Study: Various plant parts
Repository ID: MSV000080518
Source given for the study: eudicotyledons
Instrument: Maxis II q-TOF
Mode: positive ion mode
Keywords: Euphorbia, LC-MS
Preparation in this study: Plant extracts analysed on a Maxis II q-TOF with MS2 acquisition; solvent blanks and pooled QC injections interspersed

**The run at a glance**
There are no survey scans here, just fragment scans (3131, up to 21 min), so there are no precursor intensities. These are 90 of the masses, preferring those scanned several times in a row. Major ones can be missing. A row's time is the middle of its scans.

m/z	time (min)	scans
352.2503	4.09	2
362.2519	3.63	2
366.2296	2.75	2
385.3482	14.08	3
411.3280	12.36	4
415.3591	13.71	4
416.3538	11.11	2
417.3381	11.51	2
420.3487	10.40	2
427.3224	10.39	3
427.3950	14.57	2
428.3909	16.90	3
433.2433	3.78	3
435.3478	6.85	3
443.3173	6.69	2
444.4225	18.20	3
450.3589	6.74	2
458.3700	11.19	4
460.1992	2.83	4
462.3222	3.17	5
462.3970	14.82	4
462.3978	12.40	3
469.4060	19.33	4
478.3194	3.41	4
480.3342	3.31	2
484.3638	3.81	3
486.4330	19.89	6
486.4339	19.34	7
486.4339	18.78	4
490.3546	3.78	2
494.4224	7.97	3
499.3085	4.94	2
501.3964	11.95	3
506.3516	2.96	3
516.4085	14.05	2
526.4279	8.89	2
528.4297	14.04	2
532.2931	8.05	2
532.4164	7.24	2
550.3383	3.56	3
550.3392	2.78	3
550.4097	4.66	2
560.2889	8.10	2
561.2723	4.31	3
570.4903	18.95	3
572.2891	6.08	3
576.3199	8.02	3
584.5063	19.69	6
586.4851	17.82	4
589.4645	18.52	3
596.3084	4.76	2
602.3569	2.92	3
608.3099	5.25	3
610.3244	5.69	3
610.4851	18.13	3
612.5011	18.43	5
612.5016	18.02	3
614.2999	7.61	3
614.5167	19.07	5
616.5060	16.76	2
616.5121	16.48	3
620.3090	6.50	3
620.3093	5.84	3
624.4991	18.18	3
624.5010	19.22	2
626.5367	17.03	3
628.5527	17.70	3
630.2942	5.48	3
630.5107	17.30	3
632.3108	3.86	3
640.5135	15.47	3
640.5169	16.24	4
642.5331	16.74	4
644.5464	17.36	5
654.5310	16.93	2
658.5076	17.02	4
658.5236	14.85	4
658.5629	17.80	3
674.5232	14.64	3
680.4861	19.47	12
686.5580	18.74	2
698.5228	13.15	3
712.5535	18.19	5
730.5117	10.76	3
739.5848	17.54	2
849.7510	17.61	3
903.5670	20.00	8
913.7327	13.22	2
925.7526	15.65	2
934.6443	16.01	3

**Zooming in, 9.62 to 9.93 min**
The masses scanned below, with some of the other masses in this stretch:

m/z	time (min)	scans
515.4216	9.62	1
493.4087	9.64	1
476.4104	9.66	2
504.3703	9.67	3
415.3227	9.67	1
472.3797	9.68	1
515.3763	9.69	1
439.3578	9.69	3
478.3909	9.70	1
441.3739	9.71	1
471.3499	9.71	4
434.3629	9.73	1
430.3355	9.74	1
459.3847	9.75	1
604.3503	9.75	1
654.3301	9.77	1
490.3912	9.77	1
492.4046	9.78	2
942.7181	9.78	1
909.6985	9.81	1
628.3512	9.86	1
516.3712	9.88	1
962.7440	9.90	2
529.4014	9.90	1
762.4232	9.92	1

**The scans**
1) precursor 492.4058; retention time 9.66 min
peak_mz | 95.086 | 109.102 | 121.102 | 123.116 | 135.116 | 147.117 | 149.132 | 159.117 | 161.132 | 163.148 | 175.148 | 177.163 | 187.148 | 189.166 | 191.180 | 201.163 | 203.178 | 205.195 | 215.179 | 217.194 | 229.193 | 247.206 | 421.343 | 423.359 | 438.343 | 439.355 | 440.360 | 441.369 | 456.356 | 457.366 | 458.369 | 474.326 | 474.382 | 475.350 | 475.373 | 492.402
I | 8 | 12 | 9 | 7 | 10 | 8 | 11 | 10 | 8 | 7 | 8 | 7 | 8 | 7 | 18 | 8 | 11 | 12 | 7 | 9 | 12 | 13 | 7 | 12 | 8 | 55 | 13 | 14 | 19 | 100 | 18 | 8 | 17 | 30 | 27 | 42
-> Ion C30H54NO4+, likely [M+NH4]+ of C30H50O4; structure open.
Fragment ions:
- 492.402 C30H54NO4+ precursor
- 457.366 C30H49O3+ (H2O + NH3 lost)
- 439.355 C30H47O2+ (2 H2O + NH3 lost)
- 247.206 C17H27O+
- 215.179 C16H23+
- 205.195 C15H25+
- 201.163 C15H21+
- 187.148 C14H19+
- 177.163 C13H21+
- 159.117 C12H15+
- 147.117 C11H15+
- 109.102 C8H13+
- 95.086 C7H11+

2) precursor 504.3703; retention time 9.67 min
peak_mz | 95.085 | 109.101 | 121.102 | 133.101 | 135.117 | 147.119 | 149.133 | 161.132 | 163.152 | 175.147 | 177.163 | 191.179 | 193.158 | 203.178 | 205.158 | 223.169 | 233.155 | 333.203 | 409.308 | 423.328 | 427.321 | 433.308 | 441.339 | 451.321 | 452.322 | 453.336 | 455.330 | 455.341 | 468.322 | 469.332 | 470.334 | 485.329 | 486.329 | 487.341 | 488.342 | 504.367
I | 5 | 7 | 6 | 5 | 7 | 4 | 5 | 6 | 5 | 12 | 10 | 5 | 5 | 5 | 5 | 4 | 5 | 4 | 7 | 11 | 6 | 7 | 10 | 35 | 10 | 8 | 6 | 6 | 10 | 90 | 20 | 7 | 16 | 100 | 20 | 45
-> Ion formula C30H50NO5+; adduct and structure open.
Fragment ions:
- 504.367 C30H50NO5+ precursor
- 487.341 C30H47O5+ (NH3 lost)
- 469.332 C30H45O4+ (H2O + NH3 lost)
- 451.321 C30H43O3+ (2 H2O + NH3 lost)
- 441.339 C29H45O3+ (CH5NO2 lost)
- 433.308 C30H41O2+
- 427.321 C28H43O3+ (C2H7NO2 lost)
- 423.328 C29H43O2+
- 409.308 C28H41O2+
- 233.155 C15H21O2+
- 223.169 C14H23O2+
- 205.158 C14H21O+
- 193.158 C13H21O+
- 177.163 C13H21+
- 109.101 C8H13+
- 95.085 C7H11+

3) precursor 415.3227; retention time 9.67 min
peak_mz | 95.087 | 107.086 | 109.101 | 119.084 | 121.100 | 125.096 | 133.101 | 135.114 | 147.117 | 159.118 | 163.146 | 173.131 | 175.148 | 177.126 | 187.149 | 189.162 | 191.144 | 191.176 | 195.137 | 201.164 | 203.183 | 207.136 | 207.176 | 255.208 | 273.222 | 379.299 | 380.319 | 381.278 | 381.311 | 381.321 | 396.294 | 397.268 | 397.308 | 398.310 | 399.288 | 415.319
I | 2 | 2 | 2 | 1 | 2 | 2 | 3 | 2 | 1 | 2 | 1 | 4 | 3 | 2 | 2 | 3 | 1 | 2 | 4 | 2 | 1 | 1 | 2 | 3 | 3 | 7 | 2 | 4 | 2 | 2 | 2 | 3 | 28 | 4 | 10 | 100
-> Ion formula C27H43O3+; adduct and structure open.
Fragment ions:
- 415.319 C27H43O3+ precursor
- 399.288 C26H39O3+ (CH4 lost)
- 397.308 C27H41O2+ (H2O lost)
- 381.278 C26H37O2+
- 379.299 C27H39O+ (2 H2O lost)
- 273.222 C19H29O+
- 201.164 C15H21+
- 195.137 C12H19O2+
- 191.144 C13H19O+
- 187.149 C14H19+
- 177.126 C12H17O+
- 147.117 C11H15+
- 125.096 C8H13O+
- 109.101 C8H13+
- 107.086 C8H11+

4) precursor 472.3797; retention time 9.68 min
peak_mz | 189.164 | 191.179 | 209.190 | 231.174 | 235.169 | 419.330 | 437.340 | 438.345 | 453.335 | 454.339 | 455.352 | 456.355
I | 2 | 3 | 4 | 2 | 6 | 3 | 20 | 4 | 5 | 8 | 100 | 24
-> Ion C30H50NO3+, likely [M+NH4]+ of C30H46O3; structure open.
Fragment ions:
- 455.352 C30H47O3+ (NH3 lost)
- 437.340 C30H45O2+ (H2O + NH3 lost)
- 235.169 C15H23O2+

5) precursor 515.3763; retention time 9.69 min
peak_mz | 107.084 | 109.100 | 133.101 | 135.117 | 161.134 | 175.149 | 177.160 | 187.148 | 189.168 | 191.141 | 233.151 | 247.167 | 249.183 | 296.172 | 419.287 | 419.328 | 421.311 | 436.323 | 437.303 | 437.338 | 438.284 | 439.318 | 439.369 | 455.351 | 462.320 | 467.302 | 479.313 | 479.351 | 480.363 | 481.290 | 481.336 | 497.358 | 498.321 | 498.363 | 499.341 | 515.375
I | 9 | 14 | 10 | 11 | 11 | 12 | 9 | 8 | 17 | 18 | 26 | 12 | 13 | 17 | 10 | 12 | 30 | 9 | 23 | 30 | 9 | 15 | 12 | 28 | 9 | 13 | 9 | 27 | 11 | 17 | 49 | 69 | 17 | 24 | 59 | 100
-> Ion formula probably C32H51O5+.

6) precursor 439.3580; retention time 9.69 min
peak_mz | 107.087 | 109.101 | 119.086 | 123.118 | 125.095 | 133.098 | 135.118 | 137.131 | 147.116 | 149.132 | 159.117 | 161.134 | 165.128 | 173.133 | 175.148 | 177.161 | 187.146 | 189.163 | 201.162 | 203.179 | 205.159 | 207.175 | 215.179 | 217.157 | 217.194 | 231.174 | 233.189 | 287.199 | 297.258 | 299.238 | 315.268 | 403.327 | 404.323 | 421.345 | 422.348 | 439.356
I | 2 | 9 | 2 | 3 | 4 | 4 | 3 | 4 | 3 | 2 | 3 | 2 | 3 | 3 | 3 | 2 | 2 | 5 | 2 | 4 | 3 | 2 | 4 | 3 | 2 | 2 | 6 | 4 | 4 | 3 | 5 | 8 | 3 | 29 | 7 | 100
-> Ion formula C30H47O2+; adduct and structure open.
Fragment ions:
- 439.356 C30H47O2+ precursor
- 421.345 C30H45O+ (H2O lost)
- 315.268 C22H35O+
- 299.238 C21H31O+
- 297.258 C22H33+
- 287.199 C19H27O2+
- 233.189 C16H25O+
- 231.174 C16H23O+
- 215.179 C16H23+
- 207.175 C14H23O+
- 205.159 C14H21O+
- 173.133 C13H17+
- 165.128 C11H17O+
- 159.117 C12H15+
- 147.116 C11H15+
- 119.086 C9H11+
- 109.101 C8H13+

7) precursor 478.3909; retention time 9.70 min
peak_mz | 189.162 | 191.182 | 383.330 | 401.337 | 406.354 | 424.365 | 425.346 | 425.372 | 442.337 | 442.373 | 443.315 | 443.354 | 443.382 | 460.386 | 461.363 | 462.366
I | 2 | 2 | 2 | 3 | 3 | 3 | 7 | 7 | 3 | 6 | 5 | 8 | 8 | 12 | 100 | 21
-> Ion formula C29H52NO4+; adduct and structure open.
Fragment ions:
- 461.363 C29H49O4+ (NH3 lost)
- 443.354 C29H47O3+ (H2O + NH3 lost)

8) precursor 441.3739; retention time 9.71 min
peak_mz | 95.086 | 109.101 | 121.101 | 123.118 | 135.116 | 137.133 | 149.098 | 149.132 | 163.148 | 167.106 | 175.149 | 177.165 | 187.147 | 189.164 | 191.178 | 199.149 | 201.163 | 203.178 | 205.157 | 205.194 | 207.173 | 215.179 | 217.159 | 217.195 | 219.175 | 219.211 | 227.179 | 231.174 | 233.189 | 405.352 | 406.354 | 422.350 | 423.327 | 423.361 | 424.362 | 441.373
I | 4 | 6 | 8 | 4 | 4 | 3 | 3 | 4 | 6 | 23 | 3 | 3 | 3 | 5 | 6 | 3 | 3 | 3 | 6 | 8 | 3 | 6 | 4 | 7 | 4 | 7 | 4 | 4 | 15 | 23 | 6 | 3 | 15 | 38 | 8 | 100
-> Ion formula C30H49O2+; adduct and structure open. Likely class: Prenol lipids.
Fragment ions:
- 441.373 C30H49O2+ precursor
- 423.361 C30H47O+ (H2O lost)
- 405.352 C30H45+ (2 H2O lost)
- 233.189 C16H25O+
- 231.174 C16H23O+
- 227.179 C17H23+
- 219.211 C16H27+
- 219.175 C15H23O+
- 217.195 C16H25+
- 217.159 C15H21O+
- 215.179 C16H23+
- 207.173 C14H23O+
- 205.194 C15H25+
- 201.163 C15H21+
- 199.149 C15H19+
- 187.147 C14H19+
- 177.165 C13H21+
- 167.106 C10H15O2+
- 137.133 C10H17+
- 109.101 C8H13+
- 95.086 C7H11+

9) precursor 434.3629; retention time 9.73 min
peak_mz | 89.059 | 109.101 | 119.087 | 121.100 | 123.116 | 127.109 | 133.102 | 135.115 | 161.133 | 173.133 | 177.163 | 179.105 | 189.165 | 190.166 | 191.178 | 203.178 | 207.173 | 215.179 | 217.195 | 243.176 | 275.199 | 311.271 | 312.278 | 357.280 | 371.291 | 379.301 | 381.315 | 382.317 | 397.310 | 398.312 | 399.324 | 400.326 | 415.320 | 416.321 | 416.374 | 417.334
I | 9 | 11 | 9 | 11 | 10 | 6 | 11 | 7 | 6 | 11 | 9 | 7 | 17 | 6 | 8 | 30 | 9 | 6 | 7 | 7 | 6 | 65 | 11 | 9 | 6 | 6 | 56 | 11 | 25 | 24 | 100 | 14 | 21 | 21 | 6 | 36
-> Ion formula probably C27H48NO3+.
Fragment ions:
- 417.334 C27H45O3+ (NH3 lost)
- 399.324 C27H43O2+ (H2O + NH3 lost)
- 381.315 C27H41O+ (2 H2O + NH3 lost)
- 357.280 C24H37O2+
- 275.199 C18H27O2+
- 217.195 C16H25+
- 215.179 C16H23+
- 207.173 C14H23O+
- 177.163 C13H21+
- 173.133 C13H17+
- 109.101 C8H13+
Possible structures for C27H44O3 [M+NH4]+ (probability):
- Calcitriol, C=C1C(=CC=C2CCCC3(C)C2CCC3C(C)CCCC(C)(C)O)CC(O)CC1O, p=0.23
- Secalciferol, C=C1CCC(O)CC1=CC=C1CCCC2(C)C1CCC2C(C)CCC(O)C(C)(C)O, p=0.05
- none of these, p=0.72

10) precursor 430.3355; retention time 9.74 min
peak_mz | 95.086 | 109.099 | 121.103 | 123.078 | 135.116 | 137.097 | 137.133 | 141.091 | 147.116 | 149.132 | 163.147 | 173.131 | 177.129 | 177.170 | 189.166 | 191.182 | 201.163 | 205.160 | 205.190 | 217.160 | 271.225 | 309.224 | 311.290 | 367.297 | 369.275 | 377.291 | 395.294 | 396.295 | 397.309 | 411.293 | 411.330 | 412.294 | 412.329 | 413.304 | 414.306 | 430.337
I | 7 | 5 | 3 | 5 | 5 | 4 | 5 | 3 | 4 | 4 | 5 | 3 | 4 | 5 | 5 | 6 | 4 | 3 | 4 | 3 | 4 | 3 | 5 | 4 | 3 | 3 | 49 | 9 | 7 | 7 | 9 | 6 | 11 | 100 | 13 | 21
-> Ion C27H44NO3+, likely [M+NH4]+ of C27H40O3; structure open.
Fragment ions:
- 413.304 C27H41O3+ (NH3 lost)
- 395.294 C27H39O2+ (H2O + NH3 lost)
- 137.133 C10H17+
- 137.097 C9H13O+
- 95.086 C7H11+

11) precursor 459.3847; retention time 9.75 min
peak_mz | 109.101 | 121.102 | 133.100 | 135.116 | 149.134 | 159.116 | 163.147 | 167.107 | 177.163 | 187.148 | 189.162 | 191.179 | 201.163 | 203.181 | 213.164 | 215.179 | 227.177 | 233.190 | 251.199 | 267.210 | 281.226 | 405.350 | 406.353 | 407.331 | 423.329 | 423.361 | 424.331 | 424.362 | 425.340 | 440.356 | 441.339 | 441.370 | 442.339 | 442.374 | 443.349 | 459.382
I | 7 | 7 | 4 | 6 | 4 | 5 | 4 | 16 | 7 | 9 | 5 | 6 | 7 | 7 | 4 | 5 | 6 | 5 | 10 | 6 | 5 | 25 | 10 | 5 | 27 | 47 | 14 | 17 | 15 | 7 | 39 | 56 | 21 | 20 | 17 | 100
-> Ion formula C30H51O3+; adduct and structure open. Likely class: Prenol lipids.
Fragment ions:
- 459.382 C30H51O3+ precursor
- 443.349 C29H47O3+ (CH4 lost)
- 441.370 C30H49O2+ (H2O lost)
- 425.340 C29H45O2+
- 423.361 C30H47O+ (2 H2O lost)
- 407.331 C29H43O+
- 405.350 C30H45+ (3 H2O lost)
- 251.199 C16H27O2+
- 233.190 C16H25O+
- 215.179 C16H23+
- 213.164 C16H21+
- 201.163 C15H21+
- 187.148 C14H19+
- 177.163 C13H21+
- 167.107 C10H15O2+
- 159.116 C12H15+
- 109.101 C8H13+
Possible structures for C30H50O3 [M+H]+ (probability):
- soyasapogenol B, CC1(C)CC(O)C2(C)CCC3(C)C(=CCC4C5(C)CCC(O)C(C)(CO)C5CCC43C)C2C1, p=0.20
- Primulagenin A, CC1(C)CCC2(CO)C(O)CC3(C)C(=CCC4C5(C)CCC(O)C(C)(C)C5CCC43C)C2C1, p=0.09
- 12-Ursene-3,16,22-triol, CC1CC(O)C2(C)C(O)CC3(C)C(=CCC4C5(C)CCC(O)C(C)(C)C5CCC43C)C2C1C, p=0.06
- none of these, p=0.65

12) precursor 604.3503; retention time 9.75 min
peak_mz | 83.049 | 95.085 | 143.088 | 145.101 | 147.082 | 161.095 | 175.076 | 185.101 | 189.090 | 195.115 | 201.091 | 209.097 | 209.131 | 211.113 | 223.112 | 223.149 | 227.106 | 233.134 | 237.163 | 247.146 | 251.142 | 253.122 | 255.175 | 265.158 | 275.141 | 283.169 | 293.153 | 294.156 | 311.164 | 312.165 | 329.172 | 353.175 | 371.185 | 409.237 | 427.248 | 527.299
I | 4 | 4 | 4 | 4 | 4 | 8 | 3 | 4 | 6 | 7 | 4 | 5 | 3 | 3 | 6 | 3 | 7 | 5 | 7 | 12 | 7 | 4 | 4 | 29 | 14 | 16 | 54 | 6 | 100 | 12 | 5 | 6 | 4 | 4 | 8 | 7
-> Ion formula probably C33H50NO9+.
Fragment ions:
- 527.299 C31H43O7+ (C2H7NO2 lost)
- 427.248 C26H35O5+
- 409.237 C26H33O4+
- 371.185 C22H27O5+
- 353.175 C22H25O4+
- 311.164 C20H23O3+
- 293.153 C20H21O2+
- 283.169 C19H23O2+
- 265.158 C19H21O+
- 251.142 C18H19O+
- 237.163 C18H21+
- 233.134 C18H17+
- 227.106 C15H15O2+
- 223.112 C16H15O+
- 209.097 C15H13O+
- 201.091 C13H13O2+
- 189.090 C12H13O2+
- 83.049 C5H7O+

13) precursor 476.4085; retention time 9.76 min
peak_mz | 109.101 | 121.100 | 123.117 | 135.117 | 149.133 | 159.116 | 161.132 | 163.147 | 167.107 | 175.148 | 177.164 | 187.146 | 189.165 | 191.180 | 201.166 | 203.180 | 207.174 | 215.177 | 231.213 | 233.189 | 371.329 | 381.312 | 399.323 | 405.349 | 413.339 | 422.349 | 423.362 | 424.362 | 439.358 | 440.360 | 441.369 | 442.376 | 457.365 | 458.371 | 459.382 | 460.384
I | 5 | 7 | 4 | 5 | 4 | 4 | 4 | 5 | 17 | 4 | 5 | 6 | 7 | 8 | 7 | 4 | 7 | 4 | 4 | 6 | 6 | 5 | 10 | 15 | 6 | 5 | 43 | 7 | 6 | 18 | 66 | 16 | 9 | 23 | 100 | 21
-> Ion C30H54NO3+, likely [M+NH4]+ of C30H50O3; structure open.
Fragment ions:
- 459.382 C30H51O3+ (NH3 lost)
- 423.362 C30H47O+ (2 H2O + NH3 lost)
- 413.339 C28H45O2+
- 405.349 C30H45+
- 371.329 C26H43O+
- 233.189 C16H25O+
- 207.174 C14H23O+
- 177.164 C13H21+
- 167.107 C10H15O2+
- 159.116 C12H15+
- 109.101 C8H13+

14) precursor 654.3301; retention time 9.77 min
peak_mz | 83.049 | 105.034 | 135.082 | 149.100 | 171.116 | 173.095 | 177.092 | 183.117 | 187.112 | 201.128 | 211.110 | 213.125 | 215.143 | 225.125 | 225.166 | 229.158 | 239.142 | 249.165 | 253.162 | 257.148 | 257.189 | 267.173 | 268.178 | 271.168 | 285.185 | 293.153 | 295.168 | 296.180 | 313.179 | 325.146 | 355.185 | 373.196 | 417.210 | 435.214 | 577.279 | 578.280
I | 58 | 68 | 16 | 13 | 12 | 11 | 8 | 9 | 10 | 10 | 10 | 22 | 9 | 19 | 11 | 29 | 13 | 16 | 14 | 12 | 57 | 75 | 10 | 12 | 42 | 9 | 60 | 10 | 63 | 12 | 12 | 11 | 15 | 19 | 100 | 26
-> Ion C36H48NO10+, likely [M+NH4]+ of C36H44O10; structure open. Likely class: Prenol lipids.
Fragment ions:
- 577.279 C34H41O8+ (C2H7NO2 lost)
- 435.214 C27H31O5+
- 417.210 C20H33O9+
- 325.146 C23H19NO+•
- 313.179 C20H25O3+
- 295.168 C20H23O2+
- 293.153 C20H21O2+
- 285.185 C19H25O2+
- 271.168 C18H23O2+
- 267.173 C19H23O+
- 257.189 C18H25O+
- 249.165 C19H21+
- 239.142 C17H19O+
- 229.158 C16H21O+
- 215.143 C15H19O+
- 201.128 C14H17O+
- 187.112 C13H15O+
- 183.117 C14H15+
- 177.092 C11H13O2+
- 171.116 C13H15+
- 105.034 C7H5O+
- 83.049 C5H7O+

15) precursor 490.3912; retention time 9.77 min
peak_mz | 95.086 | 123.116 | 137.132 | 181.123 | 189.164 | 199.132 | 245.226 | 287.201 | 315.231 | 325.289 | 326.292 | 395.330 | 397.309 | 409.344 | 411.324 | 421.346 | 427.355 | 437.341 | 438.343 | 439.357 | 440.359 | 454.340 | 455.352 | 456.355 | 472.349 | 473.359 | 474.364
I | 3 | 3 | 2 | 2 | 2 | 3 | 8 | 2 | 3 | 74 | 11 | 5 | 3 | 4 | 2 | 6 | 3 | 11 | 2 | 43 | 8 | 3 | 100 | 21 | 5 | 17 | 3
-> Ion C30H52NO4+, likely [M+NH4]+ of C30H48O4; structure open.
Fragment ions:
- 455.352 C30H47O3+ (H2O + NH3 lost)
- 437.341 C30H45O2+ (2 H2O + NH3 lost)
- 395.330 C28H43O+
- 325.289 C24H37+
- 245.226 C18H29+

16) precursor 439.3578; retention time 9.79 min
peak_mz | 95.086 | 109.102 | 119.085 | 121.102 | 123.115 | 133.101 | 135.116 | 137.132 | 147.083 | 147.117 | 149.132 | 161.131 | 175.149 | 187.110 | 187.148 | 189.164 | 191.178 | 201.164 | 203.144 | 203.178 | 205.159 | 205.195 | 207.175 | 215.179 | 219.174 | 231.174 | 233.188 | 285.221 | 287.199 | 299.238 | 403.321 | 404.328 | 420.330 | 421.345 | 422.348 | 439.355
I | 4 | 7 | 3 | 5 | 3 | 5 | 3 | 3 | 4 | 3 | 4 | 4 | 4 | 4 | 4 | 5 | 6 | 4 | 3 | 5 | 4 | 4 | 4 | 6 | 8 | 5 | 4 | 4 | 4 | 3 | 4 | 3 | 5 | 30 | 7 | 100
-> Ion formula C30H47O2+; adduct and structure open. Likely class: Prenol lipids.
Fragment ions:
- 439.355 C30H47O2+ precursor
- 421.345 C30H45O+ (H2O lost)
- 299.238 C21H31O+
- 287.199 C19H27O2+
- 285.221 C20H29O+
- 231.174 C16H23O+
- 219.174 C15H23O+
- 215.179 C16H23+
- 207.175 C14H23O+
- 205.195 C15H25+
- 205.159 C14H21O+
- 201.164 C15H21+
- 187.148 C14H19+
- 147.117 C11H15+
- 137.132 C10H17+
- 119.085 C9H11+
- 95.086 C7H11+

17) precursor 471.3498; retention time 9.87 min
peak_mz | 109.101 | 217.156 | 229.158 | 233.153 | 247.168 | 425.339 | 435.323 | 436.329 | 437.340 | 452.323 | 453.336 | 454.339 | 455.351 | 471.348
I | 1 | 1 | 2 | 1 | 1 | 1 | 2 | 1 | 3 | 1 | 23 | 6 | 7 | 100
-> Ion formula C30H47O4+; adduct and structure open.
Fragment ions:
- 471.348 C30H47O4+ precursor
- 453.336 C30H45O3+ (H2O lost)
- 435.323 C30H43O2+ (2 H2O lost)
- 425.339 C29H45O2+ (CH2O2 lost)
- 233.153 C15H21O2+
- 229.158 C16H21O+

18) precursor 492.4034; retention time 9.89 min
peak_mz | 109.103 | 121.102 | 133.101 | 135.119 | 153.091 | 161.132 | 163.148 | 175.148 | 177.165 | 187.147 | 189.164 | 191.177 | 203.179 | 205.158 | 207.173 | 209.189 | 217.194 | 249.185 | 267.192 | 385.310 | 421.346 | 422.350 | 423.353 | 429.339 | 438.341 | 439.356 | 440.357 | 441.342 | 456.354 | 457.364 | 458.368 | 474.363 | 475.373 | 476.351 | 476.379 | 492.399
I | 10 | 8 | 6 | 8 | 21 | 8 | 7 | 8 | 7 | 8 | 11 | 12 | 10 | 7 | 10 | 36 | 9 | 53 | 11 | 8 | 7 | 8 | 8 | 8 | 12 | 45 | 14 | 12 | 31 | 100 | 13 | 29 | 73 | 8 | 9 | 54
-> Losses from the precursor: NH3 to 475.373, H2O + NH3 to 457.364. Candidate ion formulas, none certain: C25H54N3O6+, score 0.16.

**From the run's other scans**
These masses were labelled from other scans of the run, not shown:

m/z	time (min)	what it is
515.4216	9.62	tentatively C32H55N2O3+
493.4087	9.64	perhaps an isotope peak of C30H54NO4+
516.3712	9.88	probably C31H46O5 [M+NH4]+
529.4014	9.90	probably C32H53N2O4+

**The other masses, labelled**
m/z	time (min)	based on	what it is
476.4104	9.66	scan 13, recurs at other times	probably C30H50O3 [M+NH4]+ (perhaps background, or a peak's tail)
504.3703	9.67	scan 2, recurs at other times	C30H50NO5+ (perhaps background, or a peak's tail)
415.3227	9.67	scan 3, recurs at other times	C27H43O3+ (perhaps background, or a peak's tail)
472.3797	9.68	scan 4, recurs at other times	probably C30H46O3 [M+NH4]+ (perhaps background, or a peak's tail)
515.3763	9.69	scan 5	tentatively C32H51O5+
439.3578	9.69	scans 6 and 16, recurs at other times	C30H47O2+ (perhaps background, or a peak's tail)
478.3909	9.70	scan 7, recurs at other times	C29H52NO4+ (perhaps background, or a peak's tail)
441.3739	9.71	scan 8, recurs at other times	C30H49O2+ (perhaps background, or a peak's tail)
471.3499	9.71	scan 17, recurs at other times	C30H47O4+ (perhaps background, or a peak's tail)
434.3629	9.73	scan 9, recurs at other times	tentatively C27H48NO3+ (perhaps background, or a peak's tail)
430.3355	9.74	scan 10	probably C27H40O3 [M+NH4]+
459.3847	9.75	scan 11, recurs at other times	C30H51O3+ (perhaps background, or a peak's tail)
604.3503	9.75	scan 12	tentatively C33H50NO9+
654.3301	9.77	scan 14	probably C36H44O10 [M+NH4]+
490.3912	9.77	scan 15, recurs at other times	probably C30H48O4 [M+NH4]+ (perhaps background, or a peak's tail)
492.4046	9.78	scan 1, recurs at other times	probably C30H50O4 [M+NH4]+ (perhaps background, or a peak's tail)
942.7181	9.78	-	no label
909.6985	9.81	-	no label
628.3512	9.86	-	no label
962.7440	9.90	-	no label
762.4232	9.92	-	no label